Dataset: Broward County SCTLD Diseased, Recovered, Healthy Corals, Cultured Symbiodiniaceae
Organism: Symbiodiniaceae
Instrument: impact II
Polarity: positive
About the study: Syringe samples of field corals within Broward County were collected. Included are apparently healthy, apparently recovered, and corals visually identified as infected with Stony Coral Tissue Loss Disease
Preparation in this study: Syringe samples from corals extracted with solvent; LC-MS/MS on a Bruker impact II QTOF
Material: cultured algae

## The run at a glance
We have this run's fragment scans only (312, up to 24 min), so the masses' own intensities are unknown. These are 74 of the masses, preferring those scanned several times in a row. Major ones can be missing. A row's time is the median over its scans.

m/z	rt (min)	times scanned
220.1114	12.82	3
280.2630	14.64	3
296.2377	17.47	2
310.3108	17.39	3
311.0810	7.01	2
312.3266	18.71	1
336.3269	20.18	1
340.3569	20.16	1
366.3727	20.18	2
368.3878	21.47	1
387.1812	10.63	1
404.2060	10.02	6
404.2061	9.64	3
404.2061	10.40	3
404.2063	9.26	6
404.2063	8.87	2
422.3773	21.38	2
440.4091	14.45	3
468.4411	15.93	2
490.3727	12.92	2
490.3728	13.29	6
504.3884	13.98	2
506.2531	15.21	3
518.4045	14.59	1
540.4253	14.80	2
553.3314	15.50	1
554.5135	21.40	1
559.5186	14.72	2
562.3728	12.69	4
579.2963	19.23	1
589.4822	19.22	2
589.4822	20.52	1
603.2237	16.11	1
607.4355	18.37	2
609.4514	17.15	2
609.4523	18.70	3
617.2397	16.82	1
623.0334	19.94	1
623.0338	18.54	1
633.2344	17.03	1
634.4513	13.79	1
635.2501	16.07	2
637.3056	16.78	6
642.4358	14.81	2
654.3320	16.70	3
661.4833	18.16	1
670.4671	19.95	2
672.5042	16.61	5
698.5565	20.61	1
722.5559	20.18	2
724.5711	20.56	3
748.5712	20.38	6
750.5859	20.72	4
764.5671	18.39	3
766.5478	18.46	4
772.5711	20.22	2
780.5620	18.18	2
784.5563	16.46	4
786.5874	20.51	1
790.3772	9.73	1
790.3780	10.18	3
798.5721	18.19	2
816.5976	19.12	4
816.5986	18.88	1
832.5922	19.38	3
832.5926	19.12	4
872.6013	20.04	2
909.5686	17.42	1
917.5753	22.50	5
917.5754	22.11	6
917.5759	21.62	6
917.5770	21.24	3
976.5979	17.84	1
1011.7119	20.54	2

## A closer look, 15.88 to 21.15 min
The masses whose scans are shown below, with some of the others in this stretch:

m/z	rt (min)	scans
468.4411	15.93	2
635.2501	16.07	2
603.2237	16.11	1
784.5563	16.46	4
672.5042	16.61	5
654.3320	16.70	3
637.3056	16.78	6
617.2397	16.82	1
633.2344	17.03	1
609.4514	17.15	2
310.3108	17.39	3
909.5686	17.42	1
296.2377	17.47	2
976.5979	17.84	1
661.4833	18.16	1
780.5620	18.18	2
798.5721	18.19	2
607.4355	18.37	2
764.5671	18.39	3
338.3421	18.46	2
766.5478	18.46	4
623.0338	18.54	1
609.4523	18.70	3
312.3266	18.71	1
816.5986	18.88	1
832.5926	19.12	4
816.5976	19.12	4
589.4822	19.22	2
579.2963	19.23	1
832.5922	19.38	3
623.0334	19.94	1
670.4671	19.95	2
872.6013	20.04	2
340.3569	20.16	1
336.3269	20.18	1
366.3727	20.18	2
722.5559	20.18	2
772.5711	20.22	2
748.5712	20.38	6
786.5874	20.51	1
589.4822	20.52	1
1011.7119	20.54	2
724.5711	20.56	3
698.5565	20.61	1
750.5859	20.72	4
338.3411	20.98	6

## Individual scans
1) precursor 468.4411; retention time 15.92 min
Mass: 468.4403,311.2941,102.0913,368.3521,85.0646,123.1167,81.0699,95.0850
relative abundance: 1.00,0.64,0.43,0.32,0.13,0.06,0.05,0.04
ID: [M+H]+ of C29H57NO3; probably CCCCCCCCCCCCCCCCCC(=O)OCCN1C(C)(C)CC(O)CC1(C)C or a near isomer. (p = 0.70).
Annotated peaks: m/z 468.4403 precursor; m/z 368.3521 C23H46NO2+; m/z 311.2941 C20H39O2+; m/z 123.1167 C9H15+; m/z 102.0913 C5H12NO+; m/z 95.0850 C7H11+; m/z 85.0646 C5H9O+; m/z 81.0699 C6H9+

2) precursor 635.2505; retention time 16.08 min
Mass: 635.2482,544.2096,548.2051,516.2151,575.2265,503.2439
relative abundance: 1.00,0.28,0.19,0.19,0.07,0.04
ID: Losses from the precursor: C2H4O2 to 575.2265. Ranked ion formulas (unconfirmed): C35H39O11+, score 0.15.

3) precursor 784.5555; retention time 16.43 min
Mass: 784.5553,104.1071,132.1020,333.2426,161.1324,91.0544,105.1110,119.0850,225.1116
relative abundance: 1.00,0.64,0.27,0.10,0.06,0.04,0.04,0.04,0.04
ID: By mass alone: 161.1324 C12H17+, 119.0850 C9H11+, 104.1071 C5H14NO+, 91.0544 C7H7+. Commonly read as 104.1071 (choline), though other structures fit.

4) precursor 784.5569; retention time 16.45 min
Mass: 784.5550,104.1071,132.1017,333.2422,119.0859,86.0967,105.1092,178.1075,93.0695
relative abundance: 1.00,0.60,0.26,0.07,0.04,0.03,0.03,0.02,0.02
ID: By mass alone: 119.0859 C9H11+, 104.1071 C5H14NO+, 86.0967 C5H12N+. Commonly read as 104.1071 (choline), though other structures fit.

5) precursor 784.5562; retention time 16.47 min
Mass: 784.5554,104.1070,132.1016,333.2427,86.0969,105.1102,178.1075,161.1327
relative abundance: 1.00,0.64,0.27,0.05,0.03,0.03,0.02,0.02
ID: By mass alone: 104.1070 C5H14NO+, 86.0969 C5H12N+. Commonly read as 104.1070 (choline), though other structures fit.

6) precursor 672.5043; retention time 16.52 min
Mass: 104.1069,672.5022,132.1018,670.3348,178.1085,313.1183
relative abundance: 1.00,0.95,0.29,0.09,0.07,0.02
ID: By mass alone: 104.1069 C5H14NO+. Commonly read as 104.1069 (choline), though other structures fit. Ranked ion formulas (unconfirmed): C37H70NO9+, score 0.38.

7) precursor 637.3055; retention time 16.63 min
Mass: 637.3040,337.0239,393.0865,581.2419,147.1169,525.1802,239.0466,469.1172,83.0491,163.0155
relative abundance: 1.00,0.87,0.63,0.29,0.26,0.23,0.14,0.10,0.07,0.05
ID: Ion formula probably C33H51O8P2+. (p = 0.77).
Annotated peaks: m/z 637.3040 precursor; m/z 581.2419 C29H43O8P2+; m/z 525.1802 C25H35O8P2+; m/z 469.1172 C21H27O8P2+; m/z 393.0865 C15H23O8P2+; m/z 163.0155 C5H8O4P+; m/z 147.1169 C11H15+; m/z 83.0491 C5H7O+

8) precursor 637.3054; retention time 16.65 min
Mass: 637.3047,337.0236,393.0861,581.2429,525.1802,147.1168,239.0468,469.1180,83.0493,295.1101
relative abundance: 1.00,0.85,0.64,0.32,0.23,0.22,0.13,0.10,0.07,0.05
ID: Ion formula probably C33H51O8P2+. (p = 0.77).
Annotated peaks: m/z 637.3047 precursor; m/z 581.2429 C29H43O8P2+; m/z 525.1802 C25H35O8P2+; m/z 469.1180 C21H27O8P2+; m/z 393.0861 C15H23O8P2+; m/z 147.1168 C11H15+; m/z 83.0493 C5H7O+

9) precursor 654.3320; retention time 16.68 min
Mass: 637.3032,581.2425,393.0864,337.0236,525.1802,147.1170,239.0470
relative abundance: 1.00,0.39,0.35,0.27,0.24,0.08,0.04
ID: [M+NH4]+ of C33H50O8P2; best candidate, uncertain: CC(C)(C)c1ccc(OP2(=O)OCC3(CO2)COP(=O)(Oc2ccc(C(C)(C)C)cc2C(C)(C)C)OC3)c(C(C)(C)C)c1. (p = 0.62).
Ranked candidates for C33H50O8P2 [M+NH4]+: CC(C)(C)c1ccc(OP2(=O)OCC3(CO2)COP(=O)(Oc2ccc(C(C)(C)C)cc2C(C)(C)C)OC3)c(C(C)(C)C)c1, p=0.62; something else, p=0.38
Annotated peaks: m/z 637.3032 C33H51O8P2+; m/z 581.2425 C29H43O8P2+; m/z 525.1802 C25H35O8P2+; m/z 393.0864 C15H23O8P2+; m/z 147.1170 C11H15+

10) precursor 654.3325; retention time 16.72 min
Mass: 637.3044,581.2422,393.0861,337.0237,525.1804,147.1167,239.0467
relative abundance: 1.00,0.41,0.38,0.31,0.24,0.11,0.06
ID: [M+NH4]+ of C33H50O8P2; best candidate, uncertain: CC(C)(C)c1ccc(OP2(=O)OCC3(CO2)COP(=O)(Oc2ccc(C(C)(C)C)cc2C(C)(C)C)OC3)c(C(C)(C)C)c1. (p = 0.66). Likely class: Organic phosphoric acids and derivatives.
Ranked candidates for C33H50O8P2 [M+NH4]+: CC(C)(C)c1ccc(OP2(=O)OCC3(CO2)COP(=O)(Oc2ccc(C(C)(C)C)cc2C(C)(C)C)OC3)c(C(C)(C)C)c1, p=0.66; something else, p=0.34
Annotated peaks: m/z 637.3044 C33H51O8P2+; m/z 581.2422 C29H43O8P2+; m/z 525.1804 C25H35O8P2+; m/z 393.0861 C15H23O8P2+; m/z 147.1167 C11H15+

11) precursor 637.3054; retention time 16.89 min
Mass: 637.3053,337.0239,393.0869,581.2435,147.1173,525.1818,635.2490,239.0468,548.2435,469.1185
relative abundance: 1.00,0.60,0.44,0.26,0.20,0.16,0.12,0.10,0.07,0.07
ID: This mass peaks at the same time as that of scan 9, and together they fit one molecule, C33H50O8P2, as [M+NH4]+ there and [M+H]+ here. [M+H]+ of C33H50O8P2; best candidate, uncertain: CC(C)(C)c1ccc(OP2(=O)OCC3(CO2)COP(=O)(Oc2ccc(C(C)(C)C)cc2C(C)(C)C)OC3)c(C(C)(C)C)c1. (p = 0.63).
Ranked candidates for C33H50O8P2 [M+H]+: CC(C)(C)c1ccc(OP2(=O)OCC3(CO2)COP(=O)(Oc2ccc(C(C)(C)C)cc2C(C)(C)C)OC3)c(C(C)(C)C)c1, p=0.63; something else, p=0.37
Annotated peaks: m/z 637.3053 precursor; m/z 581.2435 C29H43O8P2+; m/z 525.1818 C25H35O8P2+; m/z 469.1185 C21H27O8P2+; m/z 393.0869 C15H23O8P2+; m/z 147.1173 C11H15+

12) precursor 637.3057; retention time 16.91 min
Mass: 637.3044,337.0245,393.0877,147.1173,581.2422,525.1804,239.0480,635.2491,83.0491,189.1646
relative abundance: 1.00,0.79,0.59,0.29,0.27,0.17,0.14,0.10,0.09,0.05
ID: This mass peaks at the same time as that of scan 9, and together they fit one molecule, C33H50O8P2, as [M+NH4]+ there and [M+H]+ here. [M+H]+ of C33H50O8P2; best candidate, uncertain: CC(C)(C)c1ccc(OP2(=O)OCC3(CO2)COP(=O)(Oc2ccc(C(C)(C)C)cc2C(C)(C)C)OC3)c(C(C)(C)C)c1. (p = 0.62).
Ranked candidates for C33H50O8P2 [M+H]+: CC(C)(C)c1ccc(OP2(=O)OCC3(CO2)COP(=O)(Oc2ccc(C(C)(C)C)cc2C(C)(C)C)OC3)c(C(C)(C)C)c1, p=0.62; something else, p=0.38
Annotated peaks: m/z 637.3044 precursor; m/z 581.2422 C29H43O8P2+; m/z 525.1804 C25H35O8P2+; m/z 393.0877 C15H23O8P2+; m/z 189.1646 C14H21+; m/z 147.1173 C11H15+; m/z 83.0491 C5H7O+

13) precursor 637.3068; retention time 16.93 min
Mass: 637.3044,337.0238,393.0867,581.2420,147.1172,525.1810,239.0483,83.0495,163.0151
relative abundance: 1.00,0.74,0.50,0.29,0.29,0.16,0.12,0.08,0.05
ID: This mass peaks at the same time as that of scan 9, and the two masses fit one molecule, C33H50O8P2, as [M+NH4]+ there and [M+H]+ here. [M+H]+ of C33H50O8P2; best candidate, uncertain: CC(C)(C)c1ccc(OP2(=O)OCC3(CO2)COP(=O)(Oc2ccc(C(C)(C)C)cc2C(C)(C)C)OC3)c(C(C)(C)C)c1. (p = 0.63).
Ranked candidates for C33H50O8P2 [M+H]+: CC(C)(C)c1ccc(OP2(=O)OCC3(CO2)COP(=O)(Oc2ccc(C(C)(C)C)cc2C(C)(C)C)OC3)c(C(C)(C)C)c1, p=0.63; something else, p=0.37
Annotated peaks: m/z 637.3044 precursor; m/z 581.2420 C29H43O8P2+; m/z 525.1810 C25H35O8P2+; m/z 393.0867 C15H23O8P2+; m/z 163.0151 C5H8O4P+; m/z 147.1172 C11H15+; m/z 83.0495 C5H7O+

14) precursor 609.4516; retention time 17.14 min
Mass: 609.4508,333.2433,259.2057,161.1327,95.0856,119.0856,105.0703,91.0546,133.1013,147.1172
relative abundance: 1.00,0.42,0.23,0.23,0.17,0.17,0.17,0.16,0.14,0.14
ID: Ion formula probably C39H61O5+.
Annotated peaks: m/z 609.4508 precursor; m/z 333.2433 C21H33O3+; m/z 259.2057 C18H27O+; m/z 161.1327 C12H17+; m/z 147.1172 C11H15+; m/z 133.1013 C10H13+; m/z 119.0856 C9H11+; m/z 105.0703 C8H9+; m/z 95.0856 C7H11+; m/z 91.0546 C7H7+

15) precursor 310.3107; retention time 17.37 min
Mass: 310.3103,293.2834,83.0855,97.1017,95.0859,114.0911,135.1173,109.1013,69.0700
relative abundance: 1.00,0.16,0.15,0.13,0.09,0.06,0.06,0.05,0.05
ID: Tentatively the lipid FA 20:1 amide (C20H39NO, [M+H]+). (p = 0.50).
Annotated peaks: m/z 310.3103 precursor; m/z 293.2834 C20H37O+; m/z 135.1173 C10H15+; m/z 114.0911 C6H12NO+; m/z 109.1013 C8H13+; m/z 97.1017 C7H13+; m/z 95.0859 C7H11+; m/z 83.0855 C6H11+; m/z 69.0700 C5H9+

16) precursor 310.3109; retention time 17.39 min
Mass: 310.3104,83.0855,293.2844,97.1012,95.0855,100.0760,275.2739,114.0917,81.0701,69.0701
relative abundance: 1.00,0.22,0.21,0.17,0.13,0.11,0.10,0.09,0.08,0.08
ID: Tentatively the lipid FA 20:1 amide (C20H39NO, [M+H]+). (p = 0.51).
Annotated peaks: m/z 310.3104 precursor; m/z 293.2844 C20H37O+; m/z 275.2739 C20H35+; m/z 114.0917 C6H12NO+; m/z 100.0760 C5H10NO+; m/z 97.1012 C7H13+; m/z 95.0855 C7H11+; m/z 83.0855 C6H11+; m/z 81.0701 C6H9+; m/z 69.0701 C5H9+

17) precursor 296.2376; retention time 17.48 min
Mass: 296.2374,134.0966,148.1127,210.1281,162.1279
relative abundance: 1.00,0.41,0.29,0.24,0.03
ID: Likely formula C21H29N ([M+H]+, ion C21H30N+). (p = 0.95).
Annotated peaks: m/z 296.2374 precursor; m/z 210.1281 C15H16N+; m/z 162.1279 C11H16N+; m/z 148.1127 C10H14N+; m/z 134.0966 C9H12N+

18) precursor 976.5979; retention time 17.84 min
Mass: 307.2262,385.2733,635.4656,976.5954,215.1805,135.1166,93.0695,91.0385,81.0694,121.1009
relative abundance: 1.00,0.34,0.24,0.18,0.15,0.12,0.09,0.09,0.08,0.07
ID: Fragments are those of a digalactosyldiacylglycerol. Mass fits DGDG 16:3_22:6, C53H82O15, as [M+NH4]+.
Annotated peaks: m/z 976.5954 precursor; m/z 635.4656 C41H63O5+; m/z 385.2733 C25H37O3+; m/z 307.2262 C19H31O3+; m/z 215.1805 C16H23+; m/z 135.1166 C10H15+; m/z 121.1009 C9H13+; m/z 93.0695 C7H9+; m/z 91.0385 C3H7O3+; m/z 81.0694 C6H9+

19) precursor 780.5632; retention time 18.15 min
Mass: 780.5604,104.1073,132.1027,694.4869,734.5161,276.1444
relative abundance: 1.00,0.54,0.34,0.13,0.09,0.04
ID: Losses from the precursor: C2H6O to 734.5161. By mass alone: 132.1027 C6H14NO2+, 104.1073 C5H14NO+. Commonly read as 104.1073 (choline), though other structures fit.

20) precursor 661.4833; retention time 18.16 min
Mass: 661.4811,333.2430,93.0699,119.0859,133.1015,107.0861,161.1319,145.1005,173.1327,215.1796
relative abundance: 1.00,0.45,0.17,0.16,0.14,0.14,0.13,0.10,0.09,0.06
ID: Ion formula probably C43H65O5+.
Annotated peaks: m/z 661.4811 precursor; m/z 333.2430 C21H33O3+; m/z 215.1796 C16H23+; m/z 173.1327 C13H17+; m/z 161.1319 C12H17+; m/z 145.1005 C11H13+; m/z 133.1015 C10H13+; m/z 119.0859 C9H11+; m/z 107.0861 C8H11+; m/z 93.0699 C7H9+

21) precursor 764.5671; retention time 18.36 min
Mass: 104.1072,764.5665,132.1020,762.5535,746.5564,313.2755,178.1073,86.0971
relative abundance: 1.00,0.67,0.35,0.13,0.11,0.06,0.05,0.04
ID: Losses from the precursor: H2O to 746.5564. By mass alone: 104.1072 C5H14NO+. Commonly read as 104.1072 (choline), though other structures fit.

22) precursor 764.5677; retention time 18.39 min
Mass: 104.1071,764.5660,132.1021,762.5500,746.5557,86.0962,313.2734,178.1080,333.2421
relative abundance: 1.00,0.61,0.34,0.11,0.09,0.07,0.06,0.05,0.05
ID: By mass alone: 104.1071 C5H14NO+, 86.0962 C5H12N+. Commonly read as 104.1071 (choline), though other structures fit.

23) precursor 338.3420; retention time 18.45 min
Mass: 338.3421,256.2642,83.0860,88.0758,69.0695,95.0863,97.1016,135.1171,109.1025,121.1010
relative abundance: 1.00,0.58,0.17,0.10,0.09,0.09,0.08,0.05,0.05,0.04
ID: Likely formula C22H43NO ([M+H]+, ion C22H44NO+). (p = 0.70).
Ranked candidates for C22H43NO [M+H]+: N-cyclohexylhexadecanamide, CCCCCCCCCCCCCCCC(=O)NC1CCCCC1, p=0.11; something else, p=0.89
Annotated peaks: m/z 338.3421 precursor; m/z 256.2642 C16H34NO+; m/z 135.1171 C10H15+; m/z 121.1010 C9H13+; m/z 97.1016 C7H13+; m/z 95.0863 C7H11+; m/z 88.0758 C4H10NO+; m/z 83.0860 C6H11+; m/z 69.0695 C5H9+

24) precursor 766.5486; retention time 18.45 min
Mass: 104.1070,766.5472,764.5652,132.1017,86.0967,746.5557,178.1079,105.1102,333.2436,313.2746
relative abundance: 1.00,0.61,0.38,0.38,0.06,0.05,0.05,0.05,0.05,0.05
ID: By mass alone: 104.1070 C5H14NO+, 86.0967 C5H12N+. Commonly read as 104.1070 (choline), though other structures fit.

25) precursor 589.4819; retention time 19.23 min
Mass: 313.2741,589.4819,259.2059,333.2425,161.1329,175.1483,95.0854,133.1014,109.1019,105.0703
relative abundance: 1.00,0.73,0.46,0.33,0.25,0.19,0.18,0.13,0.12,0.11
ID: Composition C37H65O5+; not identified further. (p = 0.99). Likely class: Glycerolipids.
Annotated peaks: m/z 589.4819 precursor; m/z 333.2425 C21H33O3+; m/z 313.2741 C19H37O3+; m/z 259.2059 C18H27O+; m/z 175.1483 C13H19+; m/z 161.1329 C12H17+; m/z 133.1014 C10H13+; m/z 109.1019 C8H13+; m/z 105.0703 C8H9+; m/z 95.0854 C7H11+

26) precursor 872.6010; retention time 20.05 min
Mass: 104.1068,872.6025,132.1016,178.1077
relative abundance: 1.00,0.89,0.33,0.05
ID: Ion formula probably C54H82NO8+.
Annotated peaks: m/z 872.6025 precursor; m/z 178.1077 C7H16NO4+; m/z 132.1016 C6H14NO2+; m/z 104.1068 C5H14NO+

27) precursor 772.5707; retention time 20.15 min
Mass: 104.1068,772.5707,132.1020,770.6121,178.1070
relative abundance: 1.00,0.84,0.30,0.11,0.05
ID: Ion formula probably C46H78NO8+.
Annotated peaks: m/z 772.5707 precursor; m/z 178.1070 C7H16NO4+; m/z 132.1020 C6H14NO2+; m/z 104.1068 C5H14NO+

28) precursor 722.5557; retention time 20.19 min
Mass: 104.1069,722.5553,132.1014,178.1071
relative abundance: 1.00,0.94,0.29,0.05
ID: Likely formula C42H75NO8 ([M+H]+, ion C42H76NO8+). (p = 0.98). Likely class: Glycerolipids.
Annotated peaks: m/z 722.5553 precursor; m/z 178.1071 C7H16NO4+; m/z 132.1014 C6H14NO2+; m/z 104.1069 C5H14NO+

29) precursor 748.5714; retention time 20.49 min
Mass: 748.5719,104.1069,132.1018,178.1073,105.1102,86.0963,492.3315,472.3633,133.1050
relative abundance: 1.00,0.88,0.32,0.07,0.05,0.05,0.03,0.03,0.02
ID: Ion formula probably C44H78NO8+.
Annotated peaks: m/z 748.5719 precursor; m/z 178.1073 C7H16NO4+; m/z 132.1018 C6H14NO2+; m/z 104.1069 C5H14NO+; m/z 86.0963 C5H12N+

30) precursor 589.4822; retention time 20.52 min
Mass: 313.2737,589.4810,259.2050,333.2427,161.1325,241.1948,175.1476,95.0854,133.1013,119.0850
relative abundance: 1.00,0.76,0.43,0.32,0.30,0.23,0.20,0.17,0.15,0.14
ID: Likely formula C37H64O5 ([M+H]+, ion C37H65O5+). (p = 0.88). Likely class: Glycerolipids.
Annotated peaks: m/z 589.4810 precursor; m/z 333.2427 C21H33O3+; m/z 313.2737 C19H37O3+; m/z 259.2050 C18H27O+; m/z 241.1948 C18H25+; m/z 175.1476 C13H19+; m/z 161.1325 C12H17+; m/z 133.1013 C10H13+; m/z 119.0850 C9H11+; m/z 95.0854 C7H11+

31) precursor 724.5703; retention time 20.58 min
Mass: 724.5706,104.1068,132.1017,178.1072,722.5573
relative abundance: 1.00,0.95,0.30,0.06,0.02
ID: Ion formula probably C42H78NO8+.
Annotated peaks: m/z 724.5706 precursor; m/z 178.1072 C7H16NO4+; m/z 132.1017 C6H14NO2+; m/z 104.1068 C5H14NO+

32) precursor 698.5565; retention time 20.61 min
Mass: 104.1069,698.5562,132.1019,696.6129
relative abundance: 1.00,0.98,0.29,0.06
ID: Ion formula probably C40H76NO8+.
Annotated peaks: m/z 698.5562 precursor; m/z 132.1019 C6H14NO2+; m/z 104.1069 C5H14NO+

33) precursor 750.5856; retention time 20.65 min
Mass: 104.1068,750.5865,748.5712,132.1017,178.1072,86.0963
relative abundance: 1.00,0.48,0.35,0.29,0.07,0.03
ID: Likely formula C44H79NO8 ([M+H]+, ion C44H80NO8+). (p = 0.84). Likely class: Glycerolipids.
Annotated peaks: m/z 750.5865 precursor; m/z 178.1072 C7H16NO4+; m/z 132.1017 C6H14NO2+; m/z 104.1068 C5H14NO+

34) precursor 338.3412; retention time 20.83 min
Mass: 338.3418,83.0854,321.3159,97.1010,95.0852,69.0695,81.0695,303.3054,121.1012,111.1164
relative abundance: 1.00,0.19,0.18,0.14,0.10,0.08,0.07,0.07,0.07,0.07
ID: [M+H]+ of C22H43NO. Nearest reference: FA 22:1 amide; the fit is partial. Belongs to fatty acid amide.
Annotated peaks: m/z 338.3418 precursor; m/z 321.3159 C22H41O+; m/z 303.3054 C22H39+; m/z 121.1012 C9H13+; m/z 111.1164 C8H15+; m/z 97.1010 C7H13+; m/z 95.0852 C7H11+; m/z 83.0854 C6H11+; m/z 81.0695 C6H9+; m/z 69.0695 C5H9+

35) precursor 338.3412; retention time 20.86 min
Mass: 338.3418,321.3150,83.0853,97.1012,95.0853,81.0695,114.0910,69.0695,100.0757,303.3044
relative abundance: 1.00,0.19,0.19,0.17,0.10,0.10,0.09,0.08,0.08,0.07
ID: Level 3: C22H43NO | [M+H]+ | FA 22:1 amide or isomer. The chain is known only by its carbons and double bonds. Class: fatty acid amide.
Annotated peaks: m/z 338.3418 precursor; m/z 321.3150 C22H41O+; m/z 303.3044 C22H39+; m/z 114.0910 C6H12NO+; m/z 100.0757 C5H10NO+; m/z 97.1012 C7H13+; m/z 95.0853 C7H11+; m/z 83.0853 C6H11+; m/z 81.0695 C6H9+; m/z 69.0695 C5H9+

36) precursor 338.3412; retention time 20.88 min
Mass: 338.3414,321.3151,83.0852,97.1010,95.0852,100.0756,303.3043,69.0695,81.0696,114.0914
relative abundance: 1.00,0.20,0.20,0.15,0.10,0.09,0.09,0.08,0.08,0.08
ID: Level 3: C22H43NO | [M+H]+ | FA 22:1 amide or isomer. (fatty acid amide).
Annotated peaks: m/z 338.3414 precursor; m/z 321.3151 C22H41O+; m/z 303.3043 C22H39+; m/z 114.0914 C6H12NO+; m/z 100.0756 C5H10NO+; m/z 97.1010 C7H13+; m/z 95.0852 C7H11+; m/z 83.0852 C6H11+; m/z 81.0696 C6H9+; m/z 69.0695 C5H9+

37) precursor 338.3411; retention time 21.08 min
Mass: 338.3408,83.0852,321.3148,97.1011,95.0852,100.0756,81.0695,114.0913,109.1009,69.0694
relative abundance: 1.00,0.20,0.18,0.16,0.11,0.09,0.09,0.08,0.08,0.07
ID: [M+H]+ of C22H43NO. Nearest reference: FA 22:1 amide; the fit is partial. (fatty acid amide).
Annotated peaks: m/z 338.3408 precursor; m/z 321.3148 C22H41O+; m/z 114.0913 C6H12NO+; m/z 109.1009 C8H13+; m/z 100.0756 C5H10NO+; m/z 97.1011 C7H13+; m/z 95.0852 C7H11+; m/z 83.0852 C6H11+; m/z 81.0695 C6H9+; m/z 69.0694 C5H9+

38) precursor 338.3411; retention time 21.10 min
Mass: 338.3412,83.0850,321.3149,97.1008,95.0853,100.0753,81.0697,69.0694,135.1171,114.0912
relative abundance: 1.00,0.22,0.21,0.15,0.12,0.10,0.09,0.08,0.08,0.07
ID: [M+H]+ of C22H43NO. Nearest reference: FA 22:1 amide; the fit is partial. Class: fatty acid amide.
Annotated peaks: m/z 338.3412 precursor; m/z 321.3149 C22H41O+; m/z 135.1171 C10H15+; m/z 114.0912 C6H12NO+; m/z 100.0753 C5H10NO+; m/z 97.1008 C7H13+; m/z 95.0853 C7H11+; m/z 83.0850 C6H11+; m/z 81.0697 C6H9+; m/z 69.0694 C5H9+

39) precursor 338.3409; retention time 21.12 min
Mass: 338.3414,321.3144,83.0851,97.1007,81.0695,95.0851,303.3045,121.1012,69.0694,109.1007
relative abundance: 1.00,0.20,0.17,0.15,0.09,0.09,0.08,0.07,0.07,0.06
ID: Tentative: FA 22:1 amide (C22H43NO, [M+H]+). Belongs to fatty acid amide.
Annotated peaks: m/z 338.3414 precursor; m/z 321.3144 C22H41O+; m/z 303.3045 C22H39+; m/z 121.1012 C9H13+; m/z 109.1007 C8H13+; m/z 97.1007 C7H13+; m/z 95.0851 C7H11+; m/z 83.0851 C6H11+; m/z 81.0695 C6H9+; m/z 69.0694 C5H9+

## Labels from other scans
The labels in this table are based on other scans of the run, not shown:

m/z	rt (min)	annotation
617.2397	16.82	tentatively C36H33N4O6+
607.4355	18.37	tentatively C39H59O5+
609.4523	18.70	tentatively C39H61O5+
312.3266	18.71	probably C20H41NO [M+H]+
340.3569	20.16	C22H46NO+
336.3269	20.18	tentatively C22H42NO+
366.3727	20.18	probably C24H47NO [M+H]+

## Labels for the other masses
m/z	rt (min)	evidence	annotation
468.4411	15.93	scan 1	likely CCCCCCCCCCCCCCCCCC(=O)OCCN1C(C)(C)CC(O)CC1(C)C or an isomer, C29H57NO3 [M+H]+, usually a lab contaminant
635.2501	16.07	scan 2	unlabelled
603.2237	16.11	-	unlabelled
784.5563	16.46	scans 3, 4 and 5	unlabelled
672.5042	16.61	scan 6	unlabelled
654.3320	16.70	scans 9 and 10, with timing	probably [M+NH4]+ of the molecule that gives 637.3056 (C33H50O8P2), usually a lab contaminant
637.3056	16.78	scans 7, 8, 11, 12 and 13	tentatively CC(C)(C)c1ccc(OP2(=O)OCC3(CO2)COP(=O)(Oc2ccc(C(C)(C)C)cc2C(C)(C)C)OC3)c(C(C)(C)C)c1, C33H50O8P2 [M+H]+, usually a lab contaminant
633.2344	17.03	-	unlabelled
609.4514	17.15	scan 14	tentatively C39H61O5+
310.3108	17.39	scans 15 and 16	tentatively FA 20:1 amide, C20H39NO [M+H]+
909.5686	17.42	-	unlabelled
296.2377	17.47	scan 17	probably C21H29N [M+H]+
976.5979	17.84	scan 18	DGDG 16:3_22:6, C53H82O15 [M+NH4]+
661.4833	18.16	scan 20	tentatively C43H65O5+
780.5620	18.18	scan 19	unlabelled
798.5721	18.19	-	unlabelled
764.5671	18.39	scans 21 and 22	unlabelled
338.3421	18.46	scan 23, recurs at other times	probably C22H43NO [M+H]+ (perhaps background, or a peak's tail)
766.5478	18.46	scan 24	unlabelled
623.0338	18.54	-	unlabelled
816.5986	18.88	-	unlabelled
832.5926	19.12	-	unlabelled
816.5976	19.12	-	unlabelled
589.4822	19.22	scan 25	C37H65O5+
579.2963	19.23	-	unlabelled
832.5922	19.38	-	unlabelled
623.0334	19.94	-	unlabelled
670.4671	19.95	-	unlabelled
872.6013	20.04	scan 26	tentatively C54H82NO8+
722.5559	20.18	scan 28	probably C42H75NO8 [M+H]+
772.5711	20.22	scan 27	tentatively C46H78NO8+
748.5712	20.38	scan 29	tentatively C44H78NO8+
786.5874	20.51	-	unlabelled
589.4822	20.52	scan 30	probably C37H64O5 [M+H]+
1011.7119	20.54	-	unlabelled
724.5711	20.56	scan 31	tentatively C42H78NO8+
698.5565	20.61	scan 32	tentatively C40H76NO8+
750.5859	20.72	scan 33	probably C44H79NO8 [M+H]+
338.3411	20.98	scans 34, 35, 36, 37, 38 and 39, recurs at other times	tentatively FA 22:1 amide or an isomer, C22H43NO [M+H]+, usually a lab contaminant (perhaps background, or a peak's tail)

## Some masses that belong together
- At 16.78 min, 2 masses probably come from one molecule, tentatively CC(C)(C)c1ccc(OP2(=O)OCC3(CO2)COP(=O)(Oc2ccc(C(C)(C)C)cc2C(C)(C)C)OC3)c(C(C)(C)C)c1 (C33H50O8P2), usually a lab contaminant: 637.3056 [M+H]+ and 654.3320 [M+NH4]+.